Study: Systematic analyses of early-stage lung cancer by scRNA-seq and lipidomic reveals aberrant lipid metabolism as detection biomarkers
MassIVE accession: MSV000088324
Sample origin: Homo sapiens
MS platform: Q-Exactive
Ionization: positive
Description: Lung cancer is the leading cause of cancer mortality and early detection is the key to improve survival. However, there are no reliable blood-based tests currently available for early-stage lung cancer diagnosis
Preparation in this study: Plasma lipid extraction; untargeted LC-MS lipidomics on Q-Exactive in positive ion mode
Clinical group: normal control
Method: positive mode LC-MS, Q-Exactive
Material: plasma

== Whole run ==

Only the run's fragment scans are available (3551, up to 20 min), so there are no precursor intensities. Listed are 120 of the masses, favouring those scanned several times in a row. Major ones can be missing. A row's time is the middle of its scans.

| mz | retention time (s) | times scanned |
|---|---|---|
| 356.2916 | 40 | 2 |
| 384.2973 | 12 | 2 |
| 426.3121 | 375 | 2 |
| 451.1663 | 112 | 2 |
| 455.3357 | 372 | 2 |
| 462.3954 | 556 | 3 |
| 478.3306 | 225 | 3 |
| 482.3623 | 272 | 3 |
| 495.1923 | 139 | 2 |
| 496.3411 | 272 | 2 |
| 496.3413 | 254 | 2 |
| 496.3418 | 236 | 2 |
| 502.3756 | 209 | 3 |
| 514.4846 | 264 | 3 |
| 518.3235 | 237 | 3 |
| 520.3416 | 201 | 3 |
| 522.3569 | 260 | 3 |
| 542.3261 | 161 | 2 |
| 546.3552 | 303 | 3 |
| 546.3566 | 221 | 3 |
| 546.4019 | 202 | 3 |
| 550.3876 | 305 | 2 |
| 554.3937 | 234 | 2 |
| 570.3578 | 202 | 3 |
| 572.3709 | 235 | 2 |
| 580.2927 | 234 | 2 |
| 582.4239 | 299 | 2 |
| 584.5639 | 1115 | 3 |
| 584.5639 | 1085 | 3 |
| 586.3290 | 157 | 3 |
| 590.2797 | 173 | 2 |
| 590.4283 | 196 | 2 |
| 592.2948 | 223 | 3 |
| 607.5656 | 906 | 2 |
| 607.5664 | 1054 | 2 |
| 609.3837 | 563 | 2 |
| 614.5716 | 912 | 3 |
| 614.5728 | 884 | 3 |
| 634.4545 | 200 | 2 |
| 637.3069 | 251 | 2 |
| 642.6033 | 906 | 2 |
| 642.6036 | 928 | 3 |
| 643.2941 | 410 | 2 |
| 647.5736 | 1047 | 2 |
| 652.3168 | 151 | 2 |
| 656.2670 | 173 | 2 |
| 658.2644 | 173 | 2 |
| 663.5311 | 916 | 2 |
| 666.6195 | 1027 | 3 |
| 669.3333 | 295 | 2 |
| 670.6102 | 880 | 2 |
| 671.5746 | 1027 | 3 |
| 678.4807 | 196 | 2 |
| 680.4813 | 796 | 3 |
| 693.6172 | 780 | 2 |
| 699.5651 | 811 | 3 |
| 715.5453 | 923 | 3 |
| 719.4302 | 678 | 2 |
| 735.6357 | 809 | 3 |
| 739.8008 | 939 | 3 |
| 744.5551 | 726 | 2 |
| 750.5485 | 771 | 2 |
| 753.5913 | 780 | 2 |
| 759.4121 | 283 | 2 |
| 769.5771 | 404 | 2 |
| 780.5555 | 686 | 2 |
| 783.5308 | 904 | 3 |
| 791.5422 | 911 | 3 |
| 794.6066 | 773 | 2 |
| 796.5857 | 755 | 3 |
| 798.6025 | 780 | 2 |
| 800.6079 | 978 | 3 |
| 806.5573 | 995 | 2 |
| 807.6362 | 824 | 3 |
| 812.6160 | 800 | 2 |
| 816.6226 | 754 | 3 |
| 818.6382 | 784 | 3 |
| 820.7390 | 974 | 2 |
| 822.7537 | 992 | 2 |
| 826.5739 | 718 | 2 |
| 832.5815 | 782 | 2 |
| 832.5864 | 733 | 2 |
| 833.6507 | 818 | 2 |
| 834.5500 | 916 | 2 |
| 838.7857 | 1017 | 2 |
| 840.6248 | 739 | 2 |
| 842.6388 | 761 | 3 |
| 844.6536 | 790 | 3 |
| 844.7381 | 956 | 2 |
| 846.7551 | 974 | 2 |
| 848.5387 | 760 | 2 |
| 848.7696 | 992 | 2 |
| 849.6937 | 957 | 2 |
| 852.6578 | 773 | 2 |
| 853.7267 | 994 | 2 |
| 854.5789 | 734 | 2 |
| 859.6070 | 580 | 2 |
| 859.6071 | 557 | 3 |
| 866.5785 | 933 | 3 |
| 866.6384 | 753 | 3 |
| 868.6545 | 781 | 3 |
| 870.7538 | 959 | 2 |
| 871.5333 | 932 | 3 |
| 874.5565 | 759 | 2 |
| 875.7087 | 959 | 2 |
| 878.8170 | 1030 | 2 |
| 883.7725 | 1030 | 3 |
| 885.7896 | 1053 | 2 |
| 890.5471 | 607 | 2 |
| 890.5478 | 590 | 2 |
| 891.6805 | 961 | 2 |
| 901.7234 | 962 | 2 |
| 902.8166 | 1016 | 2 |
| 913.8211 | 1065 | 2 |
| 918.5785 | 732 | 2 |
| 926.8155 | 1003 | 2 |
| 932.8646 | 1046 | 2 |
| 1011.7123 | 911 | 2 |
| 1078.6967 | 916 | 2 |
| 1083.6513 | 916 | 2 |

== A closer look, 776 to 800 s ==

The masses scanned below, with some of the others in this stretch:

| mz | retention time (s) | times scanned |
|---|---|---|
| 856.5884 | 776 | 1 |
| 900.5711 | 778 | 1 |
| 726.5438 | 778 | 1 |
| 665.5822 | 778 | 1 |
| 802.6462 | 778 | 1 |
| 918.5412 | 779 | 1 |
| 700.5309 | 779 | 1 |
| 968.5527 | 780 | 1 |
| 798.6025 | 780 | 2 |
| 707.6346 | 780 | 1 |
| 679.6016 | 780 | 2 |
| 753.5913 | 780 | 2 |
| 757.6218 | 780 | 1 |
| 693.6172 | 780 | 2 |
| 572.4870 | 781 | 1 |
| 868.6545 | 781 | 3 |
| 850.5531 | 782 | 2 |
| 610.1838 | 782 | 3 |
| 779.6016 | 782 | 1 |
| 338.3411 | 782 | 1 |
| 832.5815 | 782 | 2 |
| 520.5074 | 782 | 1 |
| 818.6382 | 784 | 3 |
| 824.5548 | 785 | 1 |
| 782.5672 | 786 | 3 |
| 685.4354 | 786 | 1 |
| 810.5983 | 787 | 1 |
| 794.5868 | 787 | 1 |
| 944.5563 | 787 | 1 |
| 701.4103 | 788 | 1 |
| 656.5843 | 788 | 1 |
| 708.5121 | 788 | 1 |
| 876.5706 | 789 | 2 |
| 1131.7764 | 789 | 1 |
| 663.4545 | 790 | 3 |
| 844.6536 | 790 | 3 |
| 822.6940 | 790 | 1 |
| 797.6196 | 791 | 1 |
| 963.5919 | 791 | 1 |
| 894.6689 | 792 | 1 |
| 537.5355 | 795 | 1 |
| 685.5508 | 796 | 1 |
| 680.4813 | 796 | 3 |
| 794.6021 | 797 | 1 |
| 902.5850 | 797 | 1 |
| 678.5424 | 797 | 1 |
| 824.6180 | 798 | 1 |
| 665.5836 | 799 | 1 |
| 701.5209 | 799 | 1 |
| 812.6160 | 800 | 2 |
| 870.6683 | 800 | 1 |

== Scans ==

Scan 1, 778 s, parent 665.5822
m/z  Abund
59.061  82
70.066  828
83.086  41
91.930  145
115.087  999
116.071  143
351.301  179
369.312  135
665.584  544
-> Ion C40H77N2O5+, likely [M+H]+ of C40H76N2O5; structure open. Confidence 0.94. Likely class: Carboxylic acids and derivatives.
Peak formulas, by exact mass: 59.061 C2H7N2+; 70.066 C4H8N+; 83.086 C6H11+; 115.087 C5H11N2O+; 116.071 C5H10NO2+; 351.301 C21H39N2O2+; 369.312 C21H41N2O3+; 665.584 C40H77N2O5+ precursor
Structure candidates for C40H76N2O5 [M+H]+, most likely first: CCCCCCCCCCCCCC(CC(=O)NC(CCCN)C(=O)O)OC(=O)CCCCCCCCCC1CC1CCCCCC (47%); CCCCCCCCCC=CCCCCCCCC(=O)OC(CCCCCCCC)CCCCCCC(=O)NC(CCCN)C(=O)O (12%); CCCCCCC=CCCCCCCCC(=O)OC(CCCCCCCCCC)CCCCCCCC(=O)NC(CCCN)C(=O)O (3%); other (38%)

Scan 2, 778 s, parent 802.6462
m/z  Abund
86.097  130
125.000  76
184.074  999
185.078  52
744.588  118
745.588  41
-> A weak lead: SM 39:3;O3, C44H85N2O7P, [M+NH4]+. Confidence 0.61.
Peak formulas, by exact mass: 86.097 C5H12N+; 125.000 C2H6O4P+; 745.588 C41H82N2O7P+ loss of C3H7N

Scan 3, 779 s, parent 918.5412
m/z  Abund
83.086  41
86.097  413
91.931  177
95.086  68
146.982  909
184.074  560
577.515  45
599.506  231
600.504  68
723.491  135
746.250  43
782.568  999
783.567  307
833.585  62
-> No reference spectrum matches. No formula scored well. Fragments with one fitting formula: 95.086 C7H11+, 86.097 C5H12N+.

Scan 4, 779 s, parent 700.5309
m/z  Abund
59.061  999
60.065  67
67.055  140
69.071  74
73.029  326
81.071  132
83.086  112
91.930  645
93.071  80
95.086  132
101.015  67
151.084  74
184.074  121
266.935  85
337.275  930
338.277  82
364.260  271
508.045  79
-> Ion formula C39H75NO7P+; adduct and structure open.

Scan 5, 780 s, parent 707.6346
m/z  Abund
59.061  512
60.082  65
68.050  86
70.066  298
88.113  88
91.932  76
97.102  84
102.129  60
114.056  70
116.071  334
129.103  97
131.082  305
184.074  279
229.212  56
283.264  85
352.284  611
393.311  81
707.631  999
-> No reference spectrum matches. No formula scored well. Fragments with one fitting formula: 131.082 C5H11N2O2+, 116.071 C5H10NO2+, 114.056 C5H8NO2+, 102.129 C6H16N+, 97.102 C7H13+, 88.113 C5H14N+, 70.066 C4H8N+, 68.050 C4H6N+, 60.082 C3H10N+, 59.061 C2H7N2+.

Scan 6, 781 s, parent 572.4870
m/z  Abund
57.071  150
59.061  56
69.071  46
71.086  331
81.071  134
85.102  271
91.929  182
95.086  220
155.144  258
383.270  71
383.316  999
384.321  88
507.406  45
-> triacylglycerol; TG 30:0; C33H62O6; [M+NH4]+. Only the total of carbons and double bonds is known.
Peak formulas, by exact mass: 57.071 C4H9+; 69.071 C5H9+; 71.086 C5H11+; 81.071 C6H9+; 85.102 C6H13+; 95.086 C7H11+; 155.144 C10H19O+; 383.316 C23H43O4+

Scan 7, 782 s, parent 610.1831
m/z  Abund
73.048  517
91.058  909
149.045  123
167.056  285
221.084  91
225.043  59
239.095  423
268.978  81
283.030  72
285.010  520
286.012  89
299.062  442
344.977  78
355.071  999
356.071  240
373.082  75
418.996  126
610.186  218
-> Reads as siloxane background ion. Confidence 0.95.

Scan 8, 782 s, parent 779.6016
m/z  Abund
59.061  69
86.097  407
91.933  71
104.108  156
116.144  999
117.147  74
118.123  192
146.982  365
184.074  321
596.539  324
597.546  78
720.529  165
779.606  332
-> A weak lead: SM 38:2;O2, C43H85N2O6P, [M+Na]+. Confidence 0.58.
Peak formulas, by exact mass: 59.061 C2H7N2+; 86.097 C5H12N+; 104.108 C5H14NO+; 116.144 C7H18N+; 118.123 C6H16NO+; 779.606 C43H85N2NaO6P+ precursor

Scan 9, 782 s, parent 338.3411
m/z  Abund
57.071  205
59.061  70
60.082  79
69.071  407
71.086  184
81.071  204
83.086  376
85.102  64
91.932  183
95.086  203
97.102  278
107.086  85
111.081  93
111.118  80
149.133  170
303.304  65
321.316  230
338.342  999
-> Level 3: C22H43NO | [M+H]+ | FA 22:1 amide or isomer. Class: fatty acid amide.
Peak formulas, by exact mass: 57.071 C4H9+; 69.071 C5H9+; 71.086 C5H11+; 81.071 C6H9+; 83.086 C6H11+; 95.086 C7H11+; 97.102 C7H13+; 107.086 C8H11+; 111.081 C7H11O+; 111.118 C8H15+; 149.133 C11H17+; 321.316 C22H41O+ loss of NH3; 338.342 C22H44NO+ precursor

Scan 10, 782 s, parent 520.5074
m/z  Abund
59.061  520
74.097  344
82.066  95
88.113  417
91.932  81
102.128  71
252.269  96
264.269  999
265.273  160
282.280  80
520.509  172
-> ceramide; Cer 18:1;O2/16:0; C34H67NO3; [M+H-H2O]+.
Peak formulas, by exact mass: 74.097 C4H12N+; 82.066 C5H8N+; 88.113 C5H14N+; 102.128 C6H16N+; 252.269 C17H34N+; 264.269 C18H34N+; 282.280 C18H36NO+; 520.509 C34H66NO2+ precursor

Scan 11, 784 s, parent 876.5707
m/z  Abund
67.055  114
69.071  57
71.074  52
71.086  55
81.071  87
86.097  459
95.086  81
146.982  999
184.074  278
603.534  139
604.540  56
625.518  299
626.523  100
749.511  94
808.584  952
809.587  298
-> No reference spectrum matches. No formula scored well. Fragments with one fitting formula: 95.086 C7H11+, 86.097 C5H12N+, 81.071 C6H9+, 71.086 C5H11+, 69.071 C5H9+, 67.055 C5H7+.

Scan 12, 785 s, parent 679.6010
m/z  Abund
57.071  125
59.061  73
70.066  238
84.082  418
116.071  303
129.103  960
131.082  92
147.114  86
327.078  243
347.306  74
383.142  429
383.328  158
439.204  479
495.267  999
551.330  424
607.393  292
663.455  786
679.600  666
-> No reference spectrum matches. No formula scored well. Fragments with one fitting formula: 131.082 C5H11N2O2+, 116.071 C5H10NO2+, 84.082 C5H10N+, 70.066 C4H8N+, 59.061 C2H7N2+, 57.071 C4H9+.

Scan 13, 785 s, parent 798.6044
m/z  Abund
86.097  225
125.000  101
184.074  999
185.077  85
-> Ion formula C45H85NO8P+; adduct and structure open. Confidence 0.99. Likely class: Glycerophospholipids.
Peak formulas, by exact mass: 86.097 C5H12N+; 125.000 C2H6O4P+; 184.074 C5H15NO4P+

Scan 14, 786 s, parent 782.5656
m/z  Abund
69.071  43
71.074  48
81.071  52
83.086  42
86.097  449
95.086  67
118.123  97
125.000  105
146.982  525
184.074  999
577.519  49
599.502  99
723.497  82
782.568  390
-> Ion formula C42H82NNaO8P+; adduct and structure open. Confidence 0.95. Likely class: Glycerophospholipids.
Peak formulas, by exact mass: 69.071 C5H9+; 81.071 C6H9+; 83.086 C6H11+; 86.097 C5H12N+; 95.086 C7H11+; 118.123 C6H16NO+; 146.982 C2H5NaO4P+; 723.497 C39H73NaO8P+ loss of C3H9N; 782.568 C42H82NNaO8P+ precursor

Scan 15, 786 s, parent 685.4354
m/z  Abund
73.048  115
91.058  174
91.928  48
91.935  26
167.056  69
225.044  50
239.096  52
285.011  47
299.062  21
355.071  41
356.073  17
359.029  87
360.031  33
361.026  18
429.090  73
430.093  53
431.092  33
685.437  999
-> Reads as siloxane background ion. Confidence 0.95.

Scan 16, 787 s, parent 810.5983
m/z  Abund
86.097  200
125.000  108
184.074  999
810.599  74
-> Ion C46H85NO8P+, likely [M+H]+ of C46H84NO8P; structure open. Confidence 0.94. Likely class: Glycerophospholipids.
Peak formulas, by exact mass: 86.097 C5H12N+; 125.000 C2H6O4P+; 184.074 C5H15NO4P+; 810.599 C46H85NO8P+ precursor

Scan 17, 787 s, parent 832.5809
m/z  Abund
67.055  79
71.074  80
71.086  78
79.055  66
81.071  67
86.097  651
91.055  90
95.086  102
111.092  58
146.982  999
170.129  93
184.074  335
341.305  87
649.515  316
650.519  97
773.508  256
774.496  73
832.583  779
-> Elutes with scan 16, and together they fit one molecule, C46H84NO8P, as [M+H]+ there and [M+Na]+ here. The ion is then C46H84NNaO8P+.
Peak formulas, by exact mass: 67.055 C5H7+; 71.086 C5H11+; 79.055 C6H7+; 81.071 C6H9+; 86.097 C5H12N+; 91.055 C7H7+; 95.086 C7H11+; 146.982 C2H5NaO4P+; 341.305 C21H41O3+; 832.583 C46H84NNaO8P+ precursor

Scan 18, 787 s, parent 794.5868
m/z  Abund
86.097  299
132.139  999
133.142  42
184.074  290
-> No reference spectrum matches. No formula scored well. Fragments with one fitting formula: 132.139 C7H18NO+, 86.097 C5H12N+.

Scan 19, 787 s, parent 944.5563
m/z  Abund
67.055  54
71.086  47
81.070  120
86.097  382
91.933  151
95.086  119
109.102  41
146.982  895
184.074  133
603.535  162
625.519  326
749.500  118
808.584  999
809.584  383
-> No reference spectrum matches. No formula scored well. Fragments with one fitting formula: 95.086 C7H11+, 86.097 C5H12N+, 81.070 C6H9+, 67.055 C5H7+.

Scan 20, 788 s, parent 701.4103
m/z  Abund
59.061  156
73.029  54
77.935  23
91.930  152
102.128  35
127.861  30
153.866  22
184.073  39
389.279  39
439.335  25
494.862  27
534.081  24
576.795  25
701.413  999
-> Tentative composition C42H63KO4P+. Another ion of the same compound would help confirm this.

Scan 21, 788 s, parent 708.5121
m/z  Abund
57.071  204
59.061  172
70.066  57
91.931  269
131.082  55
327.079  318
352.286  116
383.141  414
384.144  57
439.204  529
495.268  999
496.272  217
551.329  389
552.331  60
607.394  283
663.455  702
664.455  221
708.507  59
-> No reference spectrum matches. No formula scored well. Losses from the precursor: C2H7N to 663.455. Fragments with one fitting formula: 70.066 C4H8N+, 59.061 C2H7N2+, 57.071 C4H9+.

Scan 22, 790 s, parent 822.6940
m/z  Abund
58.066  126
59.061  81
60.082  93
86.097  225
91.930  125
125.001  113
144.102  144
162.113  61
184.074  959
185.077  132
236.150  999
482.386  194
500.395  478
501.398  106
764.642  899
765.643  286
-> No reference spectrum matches. No formula scored well. Fragments with one fitting formula: 86.097 C5H12N+, 60.082 C3H10N+, 59.061 C2H7N2+, 58.066 C3H8N+.

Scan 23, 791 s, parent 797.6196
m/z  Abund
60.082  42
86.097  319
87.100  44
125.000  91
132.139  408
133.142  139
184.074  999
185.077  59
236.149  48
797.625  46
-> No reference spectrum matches. No formula scored well. Fragments with one fitting formula: 132.139 C7H18NO+, 86.097 C5H12N+.

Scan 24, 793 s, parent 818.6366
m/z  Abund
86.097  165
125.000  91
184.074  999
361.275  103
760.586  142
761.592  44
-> Tentative composition C47H90NNaO6P+. Another ion of the same compound would help confirm this. Confidence 0.88.
Peak formulas, by exact mass: 86.097 C5H12N+

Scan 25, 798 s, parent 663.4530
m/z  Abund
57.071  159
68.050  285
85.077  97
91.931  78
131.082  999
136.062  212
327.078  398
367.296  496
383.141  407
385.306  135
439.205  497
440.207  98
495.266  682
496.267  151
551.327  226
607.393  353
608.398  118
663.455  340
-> Ion formula C42H64O4P+; adduct and structure open. Confidence 0.99.
Peak formulas, by exact mass: 57.071 C4H9+; 327.078 C18H16O4P+; 383.141 C22H24O4P+; 439.205 C26H32O4P+; 495.266 C30H40O4P+; 607.393 C38H56O4P+ loss of C4H8; 663.455 C42H64O4P+ precursor

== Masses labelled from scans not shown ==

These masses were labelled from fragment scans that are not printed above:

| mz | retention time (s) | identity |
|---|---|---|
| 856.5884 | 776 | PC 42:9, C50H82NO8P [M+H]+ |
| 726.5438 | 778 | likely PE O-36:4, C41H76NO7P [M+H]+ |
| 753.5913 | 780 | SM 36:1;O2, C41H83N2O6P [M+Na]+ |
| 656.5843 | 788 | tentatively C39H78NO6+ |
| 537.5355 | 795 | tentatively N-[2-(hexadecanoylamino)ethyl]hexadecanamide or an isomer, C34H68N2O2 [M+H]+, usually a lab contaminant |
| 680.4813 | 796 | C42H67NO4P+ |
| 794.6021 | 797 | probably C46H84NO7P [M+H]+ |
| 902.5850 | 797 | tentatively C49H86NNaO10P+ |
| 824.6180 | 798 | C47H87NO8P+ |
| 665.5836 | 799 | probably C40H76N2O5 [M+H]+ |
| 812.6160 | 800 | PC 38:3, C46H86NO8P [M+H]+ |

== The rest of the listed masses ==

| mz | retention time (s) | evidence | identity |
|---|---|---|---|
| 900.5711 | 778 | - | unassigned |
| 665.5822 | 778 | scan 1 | probably C40H76N2O5 [M+H]+ |
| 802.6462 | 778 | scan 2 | tentatively SM 39:3;O3, C44H85N2O7P [M+NH4]+ |
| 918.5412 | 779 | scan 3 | unassigned |
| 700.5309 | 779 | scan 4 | probably C39H75NO7P+ |
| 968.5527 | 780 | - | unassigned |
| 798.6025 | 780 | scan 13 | C45H85NO8P+ |
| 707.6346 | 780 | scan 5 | unassigned |
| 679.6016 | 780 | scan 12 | unassigned |
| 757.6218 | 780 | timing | probably [M+H]+ of the molecule that gives 779.6016 (tentatively SM 38:2;O2) |
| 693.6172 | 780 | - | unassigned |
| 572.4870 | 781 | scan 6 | TG 30:0, C33H62O6 [M+NH4]+ |
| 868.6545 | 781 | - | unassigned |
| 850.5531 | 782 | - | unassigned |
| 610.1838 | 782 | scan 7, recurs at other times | probably a siloxane background ion (perhaps background, or a peak's tail) |
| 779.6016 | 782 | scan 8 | tentatively SM 38:2;O2, C43H85N2O6P [M+Na]+ |
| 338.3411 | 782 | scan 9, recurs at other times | tentatively FA 22:1 amide or an isomer, C22H43NO [M+H]+, usually a lab contaminant (perhaps background, or a peak's tail) |
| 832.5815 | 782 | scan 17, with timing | probably [M+Na]+ of the molecule that gives 810.5983 (C46H84NO8P) |
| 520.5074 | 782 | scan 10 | Cer 18:1;O2/16:0, C34H67NO3 [M+H-H2O]+ |
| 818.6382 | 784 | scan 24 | tentatively C47H90NNaO6P+ |
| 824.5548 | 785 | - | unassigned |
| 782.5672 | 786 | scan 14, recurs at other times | C42H82NNaO8P+ (perhaps background, or a peak's tail) |
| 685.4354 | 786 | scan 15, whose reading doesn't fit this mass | unassigned |
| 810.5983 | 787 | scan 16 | probably C46H84NO8P [M+H]+ |
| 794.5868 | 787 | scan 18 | unassigned |
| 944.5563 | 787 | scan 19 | unassigned |
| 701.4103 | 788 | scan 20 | tentatively C42H63KO4P+ |
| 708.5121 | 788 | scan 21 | unassigned |
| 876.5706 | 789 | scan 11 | unassigned |
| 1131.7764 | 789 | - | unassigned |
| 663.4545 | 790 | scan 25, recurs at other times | C42H64O4P+ (perhaps background, or a peak's tail) |
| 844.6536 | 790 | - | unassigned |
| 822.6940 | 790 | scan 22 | unassigned |
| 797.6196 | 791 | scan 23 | unassigned |
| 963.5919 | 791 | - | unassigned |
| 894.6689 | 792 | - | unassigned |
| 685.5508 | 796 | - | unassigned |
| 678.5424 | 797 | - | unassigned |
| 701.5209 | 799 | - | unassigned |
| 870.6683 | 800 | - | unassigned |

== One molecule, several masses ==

- At 782 s, 2 masses probably come from one molecule, tentatively SM 38:2;O2 (C43H85N2O6P): 779.6016 [M+Na]+ and 757.6218 [M+H]+.
- At 787 s, 2 masses probably come from one molecule, C46H84NO8P: 810.5983 [M+H]+ and 832.5815 [M+Na]+.